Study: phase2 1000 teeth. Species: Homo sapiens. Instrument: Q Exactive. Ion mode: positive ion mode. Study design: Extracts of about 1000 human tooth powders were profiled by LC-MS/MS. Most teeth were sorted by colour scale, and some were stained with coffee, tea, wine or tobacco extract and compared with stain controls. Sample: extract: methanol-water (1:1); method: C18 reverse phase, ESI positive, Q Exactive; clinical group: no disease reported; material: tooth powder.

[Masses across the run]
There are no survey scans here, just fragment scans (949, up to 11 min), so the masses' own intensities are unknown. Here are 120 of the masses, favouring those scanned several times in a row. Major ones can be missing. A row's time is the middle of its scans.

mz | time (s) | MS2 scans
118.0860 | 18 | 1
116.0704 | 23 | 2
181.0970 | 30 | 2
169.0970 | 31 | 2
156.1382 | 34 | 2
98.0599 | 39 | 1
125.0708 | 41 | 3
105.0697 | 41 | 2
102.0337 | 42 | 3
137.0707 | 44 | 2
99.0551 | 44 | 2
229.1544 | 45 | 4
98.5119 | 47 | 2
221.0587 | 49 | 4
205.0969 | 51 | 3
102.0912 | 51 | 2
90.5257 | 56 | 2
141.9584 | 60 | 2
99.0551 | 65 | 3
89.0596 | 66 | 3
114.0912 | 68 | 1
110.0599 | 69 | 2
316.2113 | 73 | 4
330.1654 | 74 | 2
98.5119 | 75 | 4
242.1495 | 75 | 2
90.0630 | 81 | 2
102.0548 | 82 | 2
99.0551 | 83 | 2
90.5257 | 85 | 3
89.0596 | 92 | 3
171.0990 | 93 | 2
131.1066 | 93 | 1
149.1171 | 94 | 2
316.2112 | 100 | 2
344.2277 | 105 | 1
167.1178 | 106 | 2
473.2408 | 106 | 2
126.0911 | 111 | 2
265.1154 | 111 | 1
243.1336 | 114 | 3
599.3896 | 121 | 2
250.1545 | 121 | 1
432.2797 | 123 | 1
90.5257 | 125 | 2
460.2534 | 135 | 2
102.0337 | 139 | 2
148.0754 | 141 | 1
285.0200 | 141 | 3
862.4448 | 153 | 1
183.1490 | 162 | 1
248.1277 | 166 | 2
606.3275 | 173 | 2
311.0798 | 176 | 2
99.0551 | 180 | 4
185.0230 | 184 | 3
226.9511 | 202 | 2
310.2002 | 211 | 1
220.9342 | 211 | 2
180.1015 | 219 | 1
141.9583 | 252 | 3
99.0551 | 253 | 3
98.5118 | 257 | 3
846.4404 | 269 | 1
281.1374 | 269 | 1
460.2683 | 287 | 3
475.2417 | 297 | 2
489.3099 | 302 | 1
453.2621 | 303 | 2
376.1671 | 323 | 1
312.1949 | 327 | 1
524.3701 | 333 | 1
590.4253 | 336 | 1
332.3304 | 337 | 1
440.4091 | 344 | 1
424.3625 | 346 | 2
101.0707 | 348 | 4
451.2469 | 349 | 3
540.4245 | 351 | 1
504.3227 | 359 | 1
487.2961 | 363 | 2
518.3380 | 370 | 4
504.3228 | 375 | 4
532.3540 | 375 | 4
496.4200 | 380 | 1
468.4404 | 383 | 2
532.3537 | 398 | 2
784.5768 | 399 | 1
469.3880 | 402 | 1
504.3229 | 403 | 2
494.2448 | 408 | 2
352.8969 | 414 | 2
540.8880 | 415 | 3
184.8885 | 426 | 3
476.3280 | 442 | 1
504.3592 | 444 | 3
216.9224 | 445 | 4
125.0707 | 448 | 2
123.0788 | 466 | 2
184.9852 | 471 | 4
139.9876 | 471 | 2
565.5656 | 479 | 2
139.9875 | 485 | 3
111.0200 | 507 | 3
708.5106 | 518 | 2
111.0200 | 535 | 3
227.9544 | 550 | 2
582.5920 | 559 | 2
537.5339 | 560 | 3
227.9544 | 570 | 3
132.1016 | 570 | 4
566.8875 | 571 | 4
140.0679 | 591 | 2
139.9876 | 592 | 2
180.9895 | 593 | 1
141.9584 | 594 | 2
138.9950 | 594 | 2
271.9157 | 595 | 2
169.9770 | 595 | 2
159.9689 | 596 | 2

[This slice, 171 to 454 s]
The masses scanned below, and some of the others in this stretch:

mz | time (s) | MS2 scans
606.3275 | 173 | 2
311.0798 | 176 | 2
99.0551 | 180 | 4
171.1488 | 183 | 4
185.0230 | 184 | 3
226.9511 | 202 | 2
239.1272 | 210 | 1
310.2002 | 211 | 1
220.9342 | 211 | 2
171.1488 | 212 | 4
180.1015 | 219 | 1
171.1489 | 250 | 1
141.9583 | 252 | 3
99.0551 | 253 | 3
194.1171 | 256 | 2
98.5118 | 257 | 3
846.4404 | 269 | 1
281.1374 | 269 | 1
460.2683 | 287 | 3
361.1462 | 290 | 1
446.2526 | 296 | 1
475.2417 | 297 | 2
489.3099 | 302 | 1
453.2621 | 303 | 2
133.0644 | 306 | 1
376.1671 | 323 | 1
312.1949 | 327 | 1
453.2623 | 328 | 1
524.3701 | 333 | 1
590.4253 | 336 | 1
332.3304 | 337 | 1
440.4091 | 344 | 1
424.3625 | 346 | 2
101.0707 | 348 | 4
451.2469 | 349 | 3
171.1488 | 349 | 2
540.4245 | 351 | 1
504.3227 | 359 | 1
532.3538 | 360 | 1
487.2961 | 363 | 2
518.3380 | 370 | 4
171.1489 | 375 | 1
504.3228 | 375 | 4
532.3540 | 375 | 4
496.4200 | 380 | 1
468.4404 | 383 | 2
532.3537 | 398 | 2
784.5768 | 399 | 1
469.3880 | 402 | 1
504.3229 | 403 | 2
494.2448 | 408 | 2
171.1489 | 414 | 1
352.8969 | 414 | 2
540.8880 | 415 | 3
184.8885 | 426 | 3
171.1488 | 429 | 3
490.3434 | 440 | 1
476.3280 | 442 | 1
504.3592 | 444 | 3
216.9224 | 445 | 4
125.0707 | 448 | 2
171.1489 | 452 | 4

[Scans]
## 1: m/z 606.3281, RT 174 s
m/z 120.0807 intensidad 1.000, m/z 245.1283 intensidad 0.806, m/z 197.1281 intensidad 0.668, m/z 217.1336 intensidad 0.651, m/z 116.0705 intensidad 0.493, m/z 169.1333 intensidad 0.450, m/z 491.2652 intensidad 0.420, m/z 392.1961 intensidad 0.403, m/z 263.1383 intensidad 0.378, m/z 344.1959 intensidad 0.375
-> Ion C33H44N5O6+, likely [M+H]+ of C33H43N5O6; structure open. Class: Polypeptides.
Chance of each structure for C33H43N5O6 [M+H]+: CC(C)C(N)C(=O)N1CCCC1C(=O)NC(Cc1ccccc1)C(=O)NC(Cc1ccccc1)C(=O)N1CCCC1C(=O)O (in silico) (22%) | other (78%)

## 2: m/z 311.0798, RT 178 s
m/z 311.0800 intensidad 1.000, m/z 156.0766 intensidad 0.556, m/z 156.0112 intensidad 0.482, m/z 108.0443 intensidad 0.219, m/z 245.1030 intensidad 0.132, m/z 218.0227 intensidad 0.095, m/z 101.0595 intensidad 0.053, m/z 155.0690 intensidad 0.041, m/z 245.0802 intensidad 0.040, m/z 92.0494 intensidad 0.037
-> [M+H]+ of Sulfadimethoxine (C12H14N4O4S); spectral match. COc1cc(NS(=O)(=O)c2ccc(N)cc2)nc(OC)n1 Could also be Sulfadoxine (COc1ncnc(NS(=O)(=O)c2ccc(N)cc2)c1OC). Class: Benzene and substituted derivatives.

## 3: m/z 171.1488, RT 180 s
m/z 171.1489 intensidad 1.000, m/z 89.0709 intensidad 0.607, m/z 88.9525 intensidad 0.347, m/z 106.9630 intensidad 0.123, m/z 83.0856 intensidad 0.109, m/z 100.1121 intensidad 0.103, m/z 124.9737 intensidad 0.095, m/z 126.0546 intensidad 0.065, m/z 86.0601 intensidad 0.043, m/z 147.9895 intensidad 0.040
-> Ion C9H19N2O+, likely [M+H]+ of C9H18N2O; structure open.
Chance of each structure for C9H18N2O [M+H]+: 2-amino-N-cyclohexylpropanamide, CC(N)C(=O)NC1CCCCC1 (14%) | 1-Cyclohexyl-3-ethylurea, CCNC(=O)NC1CCCCC1 (6%) | other (80%)

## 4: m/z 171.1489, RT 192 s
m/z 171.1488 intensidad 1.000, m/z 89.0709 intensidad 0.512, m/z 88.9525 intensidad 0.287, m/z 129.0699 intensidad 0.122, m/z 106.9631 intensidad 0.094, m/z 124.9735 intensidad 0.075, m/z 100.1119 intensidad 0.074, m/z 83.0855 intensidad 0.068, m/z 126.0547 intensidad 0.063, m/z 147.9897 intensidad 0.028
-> Ion C9H19N2O+, likely [M+H]+ of C9H18N2O; structure open.
Chance of each structure for C9H18N2O [M+H]+: 2-amino-N-cyclohexylpropanamide, CC(N)C(=O)NC1CCCCC1 (14%) | 1-Cyclohexyl-3-ethylurea, CCNC(=O)NC1CCCCC1 (6%) | other (80%)

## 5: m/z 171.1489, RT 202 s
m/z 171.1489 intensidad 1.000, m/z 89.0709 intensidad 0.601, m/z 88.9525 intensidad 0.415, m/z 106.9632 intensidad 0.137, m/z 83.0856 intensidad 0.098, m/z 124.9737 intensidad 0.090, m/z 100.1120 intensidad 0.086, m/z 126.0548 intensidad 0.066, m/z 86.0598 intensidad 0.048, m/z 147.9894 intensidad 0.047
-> Ion C9H19N2O+, likely [M+H]+ of C9H18N2O; structure open.
Chance of each structure for C9H18N2O [M+H]+: 2-amino-N-cyclohexylpropanamide, CC(N)C(=O)NC1CCCCC1 (14%) | 1-Cyclohexyl-3-ethylurea, CCNC(=O)NC1CCCCC1 (6%) | other (80%)

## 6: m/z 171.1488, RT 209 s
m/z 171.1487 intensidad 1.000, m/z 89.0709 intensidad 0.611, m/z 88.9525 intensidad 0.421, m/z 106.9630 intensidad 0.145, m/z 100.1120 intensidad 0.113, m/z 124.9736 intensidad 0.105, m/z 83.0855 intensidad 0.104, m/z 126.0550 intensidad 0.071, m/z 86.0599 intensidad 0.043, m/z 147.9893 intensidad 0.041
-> Ion C9H19N2O+, likely [M+H]+ of C9H18N2O; structure open.
Chance of each structure for C9H18N2O [M+H]+: 2-amino-N-cyclohexylpropanamide, CC(N)C(=O)NC1CCCCC1 (14%) | 1-Cyclohexyl-3-ethylurea, CCNC(=O)NC1CCCCC1 (6%) | other (80%)

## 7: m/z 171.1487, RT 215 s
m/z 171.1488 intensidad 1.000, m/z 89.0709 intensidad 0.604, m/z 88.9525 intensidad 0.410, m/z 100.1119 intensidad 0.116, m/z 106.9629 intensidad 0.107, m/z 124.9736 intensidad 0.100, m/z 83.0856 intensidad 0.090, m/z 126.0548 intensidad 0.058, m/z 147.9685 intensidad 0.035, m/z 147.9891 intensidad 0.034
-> Ion C9H19N2O+, likely [M+H]+ of C9H18N2O; structure open.
Chance of each structure for C9H18N2O [M+H]+: 2-amino-N-cyclohexylpropanamide, CC(N)C(=O)NC1CCCCC1 (14%) | 1-Cyclohexyl-3-ethylurea, CCNC(=O)NC1CCCCC1 (6%) | other (80%)

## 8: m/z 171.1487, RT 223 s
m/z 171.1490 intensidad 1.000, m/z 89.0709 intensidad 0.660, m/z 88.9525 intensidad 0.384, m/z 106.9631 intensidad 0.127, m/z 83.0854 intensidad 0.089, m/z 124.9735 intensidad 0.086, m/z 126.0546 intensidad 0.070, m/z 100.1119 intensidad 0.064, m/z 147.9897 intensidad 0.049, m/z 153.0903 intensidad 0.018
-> Ion C9H19N2O+, likely [M+H]+ of C9H18N2O; structure open.
Chance of each structure for C9H18N2O [M+H]+: 2-amino-N-cyclohexylpropanamide, CC(N)C(=O)NC1CCCCC1 (14%) | 1-Cyclohexyl-3-ethylurea, CCNC(=O)NC1CCCCC1 (6%) | other (80%)

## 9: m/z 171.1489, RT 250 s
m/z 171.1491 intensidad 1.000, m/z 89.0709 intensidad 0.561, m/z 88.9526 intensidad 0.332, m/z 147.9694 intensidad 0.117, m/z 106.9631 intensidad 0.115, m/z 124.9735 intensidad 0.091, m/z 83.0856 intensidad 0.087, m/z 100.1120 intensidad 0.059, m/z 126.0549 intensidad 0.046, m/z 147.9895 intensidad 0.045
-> Ion C9H19N2O+, likely [M+H]+ of C9H18N2O; structure open.
Chance of each structure for C9H18N2O [M+H]+: 2-amino-N-cyclohexylpropanamide, CC(N)C(=O)NC1CCCCC1 (14%) | 1-Cyclohexyl-3-ethylurea, CCNC(=O)NC1CCCCC1 (6%) | other (80%)

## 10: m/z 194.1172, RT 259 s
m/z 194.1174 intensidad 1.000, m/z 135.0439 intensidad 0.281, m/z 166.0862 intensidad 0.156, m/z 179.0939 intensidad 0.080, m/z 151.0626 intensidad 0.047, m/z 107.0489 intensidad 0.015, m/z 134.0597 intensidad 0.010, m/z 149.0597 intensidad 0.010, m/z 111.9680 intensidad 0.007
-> Ion formula C11H16NO2+; adduct and structure open.
Chance of each structure: Ethyl 4-(dimethylamino)benzoate, CCOC(=O)c1ccc(N(C)C)cc1 as [M+H]+ (24%) | 2-ethoxy-4-[1-hydroxy-2-(methylamino)ethyl]phenol, CCOc1cc(C(O)CNC)ccc1O as [M+H-H2O]+ (7%) | other (69%)

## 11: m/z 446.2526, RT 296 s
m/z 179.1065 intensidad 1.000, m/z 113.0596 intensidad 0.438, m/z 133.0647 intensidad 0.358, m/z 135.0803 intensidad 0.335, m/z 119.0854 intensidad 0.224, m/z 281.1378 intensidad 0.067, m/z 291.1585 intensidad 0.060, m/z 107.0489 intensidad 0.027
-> Ion formula C25H36NO6+; adduct and structure open. Class: Benzene and substituted derivatives.

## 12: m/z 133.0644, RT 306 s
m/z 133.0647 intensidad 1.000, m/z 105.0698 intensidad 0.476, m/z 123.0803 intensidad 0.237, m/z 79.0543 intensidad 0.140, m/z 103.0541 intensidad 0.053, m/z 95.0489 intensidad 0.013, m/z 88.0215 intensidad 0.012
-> Ion formula C9H9O+; adduct and structure open. Class: Benzene and substituted derivatives. May be an in-source fragment.

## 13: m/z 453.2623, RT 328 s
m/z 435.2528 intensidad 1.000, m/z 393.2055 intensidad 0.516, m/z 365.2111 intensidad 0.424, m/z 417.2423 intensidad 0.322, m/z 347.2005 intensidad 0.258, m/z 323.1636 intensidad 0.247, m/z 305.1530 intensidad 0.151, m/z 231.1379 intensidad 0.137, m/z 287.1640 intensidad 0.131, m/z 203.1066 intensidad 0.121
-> Ion formula C28H37O5+; adduct and structure open.

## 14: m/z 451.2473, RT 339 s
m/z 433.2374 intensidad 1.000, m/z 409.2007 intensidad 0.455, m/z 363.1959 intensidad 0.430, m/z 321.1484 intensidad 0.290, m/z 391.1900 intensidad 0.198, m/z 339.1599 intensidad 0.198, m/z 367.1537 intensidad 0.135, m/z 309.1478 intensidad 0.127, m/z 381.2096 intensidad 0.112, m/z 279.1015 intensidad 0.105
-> Ion formula C28H35O5+; adduct and structure open.

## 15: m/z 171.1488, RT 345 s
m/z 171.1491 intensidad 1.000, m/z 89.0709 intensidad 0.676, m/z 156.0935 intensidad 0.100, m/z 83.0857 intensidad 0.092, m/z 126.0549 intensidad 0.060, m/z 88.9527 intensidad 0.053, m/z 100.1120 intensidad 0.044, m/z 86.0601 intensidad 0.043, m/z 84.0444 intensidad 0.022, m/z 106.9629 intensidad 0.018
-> Ion C9H19N2O+, likely [M+H]+ of C9H18N2O; structure open.
Chance of each structure for C9H18N2O [M+H]+: 2-amino-N-cyclohexylpropanamide, CC(N)C(=O)NC1CCCCC1 (13%) | 1-Cyclohexyl-3-ethylurea, CCNC(=O)NC1CCCCC1 (6%) | other (81%)

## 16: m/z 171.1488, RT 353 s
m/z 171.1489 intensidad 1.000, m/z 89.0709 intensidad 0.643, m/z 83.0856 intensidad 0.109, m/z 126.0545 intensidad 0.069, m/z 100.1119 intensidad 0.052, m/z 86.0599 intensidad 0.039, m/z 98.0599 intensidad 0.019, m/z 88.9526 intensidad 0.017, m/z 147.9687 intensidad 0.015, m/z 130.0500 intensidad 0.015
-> Ion C9H19N2O+, likely [M+H]+ of C9H18N2O; structure open.
Chance of each structure for C9H18N2O [M+H]+: 2-amino-N-cyclohexylpropanamide, CC(N)C(=O)NC1CCCCC1 (13%) | 1-Cyclohexyl-3-ethylurea, CCNC(=O)NC1CCCCC1 (6%) | other (81%)

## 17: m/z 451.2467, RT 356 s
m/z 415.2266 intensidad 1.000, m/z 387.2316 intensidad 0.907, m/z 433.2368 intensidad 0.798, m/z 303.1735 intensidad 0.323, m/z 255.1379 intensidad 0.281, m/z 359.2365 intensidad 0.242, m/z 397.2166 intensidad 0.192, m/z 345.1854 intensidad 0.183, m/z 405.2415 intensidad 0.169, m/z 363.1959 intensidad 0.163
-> Ion formula C28H35O5+; adduct and structure open.

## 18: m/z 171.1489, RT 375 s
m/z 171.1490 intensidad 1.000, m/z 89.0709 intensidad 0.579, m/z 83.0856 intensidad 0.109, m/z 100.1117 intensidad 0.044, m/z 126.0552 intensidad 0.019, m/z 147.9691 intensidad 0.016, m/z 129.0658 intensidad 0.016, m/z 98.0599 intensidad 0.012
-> Ion C9H19N2O+, likely [M+H]+ of C9H18N2O; structure open.
Chance of each structure for C9H18N2O [M+H]+: 2-amino-N-cyclohexylpropanamide, CC(N)C(=O)NC1CCCCC1 (8%) | 2-(methylamino)-N-(1-methylcyclopentyl)acetamide, CNCC(=O)NC1(C)CCCC1 (4%) | 1-Cyclohexyl-3-ethylurea, CCNC(=O)NC1CCCCC1 (4%) | other (84%)

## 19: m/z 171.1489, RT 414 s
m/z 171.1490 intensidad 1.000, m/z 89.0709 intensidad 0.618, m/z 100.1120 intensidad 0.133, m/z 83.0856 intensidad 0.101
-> Ion C9H19N2O+, likely [M+H]+ of C9H18N2O; structure open.
Chance of each structure for C9H18N2O [M+H]+: 1-Cyclohexyl-3-ethylurea, CCNC(=O)NC1CCCCC1 (24%) | 2-amino-N-cyclohexylpropanamide, CC(N)C(=O)NC1CCCCC1 (7%) | other (69%)

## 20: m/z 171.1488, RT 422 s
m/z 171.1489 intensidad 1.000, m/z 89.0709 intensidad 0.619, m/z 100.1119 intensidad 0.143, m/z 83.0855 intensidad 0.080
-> Ion C9H19N2O+, likely [M+H]+ of C9H18N2O; structure open.
Chance of each structure for C9H18N2O [M+H]+: 1-Cyclohexyl-3-ethylurea, CCNC(=O)NC1CCCCC1 (24%) | 2-amino-N-cyclohexylpropanamide, CC(N)C(=O)NC1CCCCC1 (7%) | other (69%)

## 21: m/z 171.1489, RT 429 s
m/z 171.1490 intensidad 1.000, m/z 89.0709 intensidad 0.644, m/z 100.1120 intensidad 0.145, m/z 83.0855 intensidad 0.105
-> Ion C9H19N2O+, likely [M+H]+ of C9H18N2O; structure open.
Chance of each structure for C9H18N2O [M+H]+: 1-Cyclohexyl-3-ethylurea, CCNC(=O)NC1CCCCC1 (24%) | 2-amino-N-cyclohexylpropanamide, CC(N)C(=O)NC1CCCCC1 (7%) | other (69%)

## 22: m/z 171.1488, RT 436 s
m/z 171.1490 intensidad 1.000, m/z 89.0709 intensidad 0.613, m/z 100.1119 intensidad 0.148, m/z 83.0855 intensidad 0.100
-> Ion C9H19N2O+, likely [M+H]+ of C9H18N2O; structure open.
Chance of each structure for C9H18N2O [M+H]+: 1-Cyclohexyl-3-ethylurea, CCNC(=O)NC1CCCCC1 (24%) | 2-amino-N-cyclohexylpropanamide, CC(N)C(=O)NC1CCCCC1 (7%) | other (69%)

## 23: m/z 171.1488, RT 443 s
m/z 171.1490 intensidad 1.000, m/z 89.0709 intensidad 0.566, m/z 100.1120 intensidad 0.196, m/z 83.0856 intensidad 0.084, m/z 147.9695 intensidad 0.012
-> Ion C9H19N2O+, likely [M+H]+ of C9H18N2O; structure open.
Chance of each structure for C9H18N2O [M+H]+: 1-Cyclohexyl-3-ethylurea, CCNC(=O)NC1CCCCC1 (24%) | 2-amino-N-cyclohexylpropanamide, CC(N)C(=O)NC1CCCCC1 (7%) | other (69%)

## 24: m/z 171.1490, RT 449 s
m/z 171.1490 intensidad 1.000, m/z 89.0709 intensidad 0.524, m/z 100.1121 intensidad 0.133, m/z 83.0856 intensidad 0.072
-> Ion C9H19N2O+, likely [M+H]+ of C9H18N2O; structure open.
Chance of each structure for C9H18N2O [M+H]+: 1-Cyclohexyl-3-ethylurea, CCNC(=O)NC1CCCCC1 (24%) | 2-amino-N-cyclohexylpropanamide, CC(N)C(=O)NC1CCCCC1 (7%) | other (69%)

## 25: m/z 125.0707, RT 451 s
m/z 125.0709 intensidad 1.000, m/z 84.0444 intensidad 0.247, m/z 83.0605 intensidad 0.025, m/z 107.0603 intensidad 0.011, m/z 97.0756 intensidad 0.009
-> Ion formula C6H9N2O+; adduct and structure open.

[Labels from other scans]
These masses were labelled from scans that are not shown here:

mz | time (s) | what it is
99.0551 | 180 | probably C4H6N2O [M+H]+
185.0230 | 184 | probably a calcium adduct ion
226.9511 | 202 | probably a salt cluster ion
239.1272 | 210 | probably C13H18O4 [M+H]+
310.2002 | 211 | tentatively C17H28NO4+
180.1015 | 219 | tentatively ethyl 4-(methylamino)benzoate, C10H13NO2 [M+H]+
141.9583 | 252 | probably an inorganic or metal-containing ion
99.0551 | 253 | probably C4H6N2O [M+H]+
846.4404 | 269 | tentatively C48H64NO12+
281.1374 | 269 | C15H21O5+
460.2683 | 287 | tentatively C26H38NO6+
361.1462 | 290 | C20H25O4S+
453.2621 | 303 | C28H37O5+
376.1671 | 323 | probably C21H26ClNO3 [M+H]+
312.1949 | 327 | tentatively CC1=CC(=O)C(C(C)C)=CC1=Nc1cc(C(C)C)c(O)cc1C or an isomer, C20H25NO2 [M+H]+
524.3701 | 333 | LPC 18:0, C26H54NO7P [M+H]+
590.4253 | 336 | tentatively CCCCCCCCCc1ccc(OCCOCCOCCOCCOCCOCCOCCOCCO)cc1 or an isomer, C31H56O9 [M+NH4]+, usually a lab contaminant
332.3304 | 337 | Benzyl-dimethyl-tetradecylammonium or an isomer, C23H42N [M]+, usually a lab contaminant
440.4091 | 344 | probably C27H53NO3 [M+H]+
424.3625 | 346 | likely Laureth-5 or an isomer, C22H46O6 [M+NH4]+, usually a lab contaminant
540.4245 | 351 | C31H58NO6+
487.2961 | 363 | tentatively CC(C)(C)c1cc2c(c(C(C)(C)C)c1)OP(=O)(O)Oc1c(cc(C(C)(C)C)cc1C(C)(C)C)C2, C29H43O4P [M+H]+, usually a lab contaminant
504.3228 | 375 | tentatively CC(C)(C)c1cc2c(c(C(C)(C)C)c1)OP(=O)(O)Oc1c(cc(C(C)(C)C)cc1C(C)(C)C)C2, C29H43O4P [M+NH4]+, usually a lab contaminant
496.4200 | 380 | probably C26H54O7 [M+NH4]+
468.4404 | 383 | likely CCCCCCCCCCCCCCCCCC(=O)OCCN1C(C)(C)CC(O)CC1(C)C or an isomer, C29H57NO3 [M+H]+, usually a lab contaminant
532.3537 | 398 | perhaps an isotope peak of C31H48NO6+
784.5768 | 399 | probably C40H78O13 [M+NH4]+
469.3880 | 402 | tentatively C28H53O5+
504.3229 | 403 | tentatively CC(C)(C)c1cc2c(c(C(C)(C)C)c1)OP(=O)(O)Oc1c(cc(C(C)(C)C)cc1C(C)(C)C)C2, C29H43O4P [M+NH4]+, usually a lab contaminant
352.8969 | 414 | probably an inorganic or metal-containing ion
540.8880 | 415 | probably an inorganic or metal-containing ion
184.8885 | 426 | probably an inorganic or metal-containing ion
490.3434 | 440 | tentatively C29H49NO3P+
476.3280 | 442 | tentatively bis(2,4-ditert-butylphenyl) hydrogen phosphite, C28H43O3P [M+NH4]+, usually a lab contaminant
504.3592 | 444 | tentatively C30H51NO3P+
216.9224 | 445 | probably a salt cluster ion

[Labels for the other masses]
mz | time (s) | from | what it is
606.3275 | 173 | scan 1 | probably C33H43N5O6 [M+H]+
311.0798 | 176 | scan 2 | putatively Sulfadimethoxine or an isomer, C12H14N4O4S [M+H]+, often an added standard
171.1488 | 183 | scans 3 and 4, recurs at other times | probably C9H18N2O [M+H]+ (perhaps background, or a peak's tail)
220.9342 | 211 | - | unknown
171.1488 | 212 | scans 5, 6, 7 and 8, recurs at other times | probably C9H18N2O [M+H]+ (perhaps background, or a peak's tail)
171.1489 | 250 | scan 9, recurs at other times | probably C9H18N2O [M+H]+ (perhaps background, or a peak's tail)
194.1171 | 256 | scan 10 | C11H16NO2+
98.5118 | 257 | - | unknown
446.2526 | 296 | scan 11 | C25H36NO6+
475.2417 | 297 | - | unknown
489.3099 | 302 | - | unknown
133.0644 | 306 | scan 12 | C9H9O+
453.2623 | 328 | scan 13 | C28H37O5+
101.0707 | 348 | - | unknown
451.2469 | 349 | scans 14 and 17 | C28H35O5+
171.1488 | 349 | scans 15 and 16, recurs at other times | probably C9H18N2O [M+H]+ (perhaps background, or a peak's tail)
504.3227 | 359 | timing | probably [M+NH4]+ of the molecule that gives 487.2961 (C29H43O4P), usually a lab contaminant
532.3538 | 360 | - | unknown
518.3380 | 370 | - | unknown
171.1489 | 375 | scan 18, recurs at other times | probably C9H18N2O [M+H]+ (perhaps background, or a peak's tail)
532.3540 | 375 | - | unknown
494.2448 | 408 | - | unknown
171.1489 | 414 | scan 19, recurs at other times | probably C9H18N2O [M+H]+ (perhaps background, or a peak's tail)
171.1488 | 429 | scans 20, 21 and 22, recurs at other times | probably C9H18N2O [M+H]+ (perhaps background, or a peak's tail)
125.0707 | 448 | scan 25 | C6H9N2O+
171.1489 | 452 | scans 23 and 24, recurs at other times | probably C9H18N2O [M+H]+ (perhaps background, or a peak's tail)

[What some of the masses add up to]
- At 363 s, 2 masses probably come from one molecule, tentatively CC(C)(C)c1cc2c(c(C(C)(C)C)c1)OP(=O)(O)Oc1c(cc(C(C)(C)C)cc1C(C)(C)C)C2 (C29H43O4P), usually a lab contaminant: 487.2961 [M+H]+ and 504.3227 [M+NH4]+.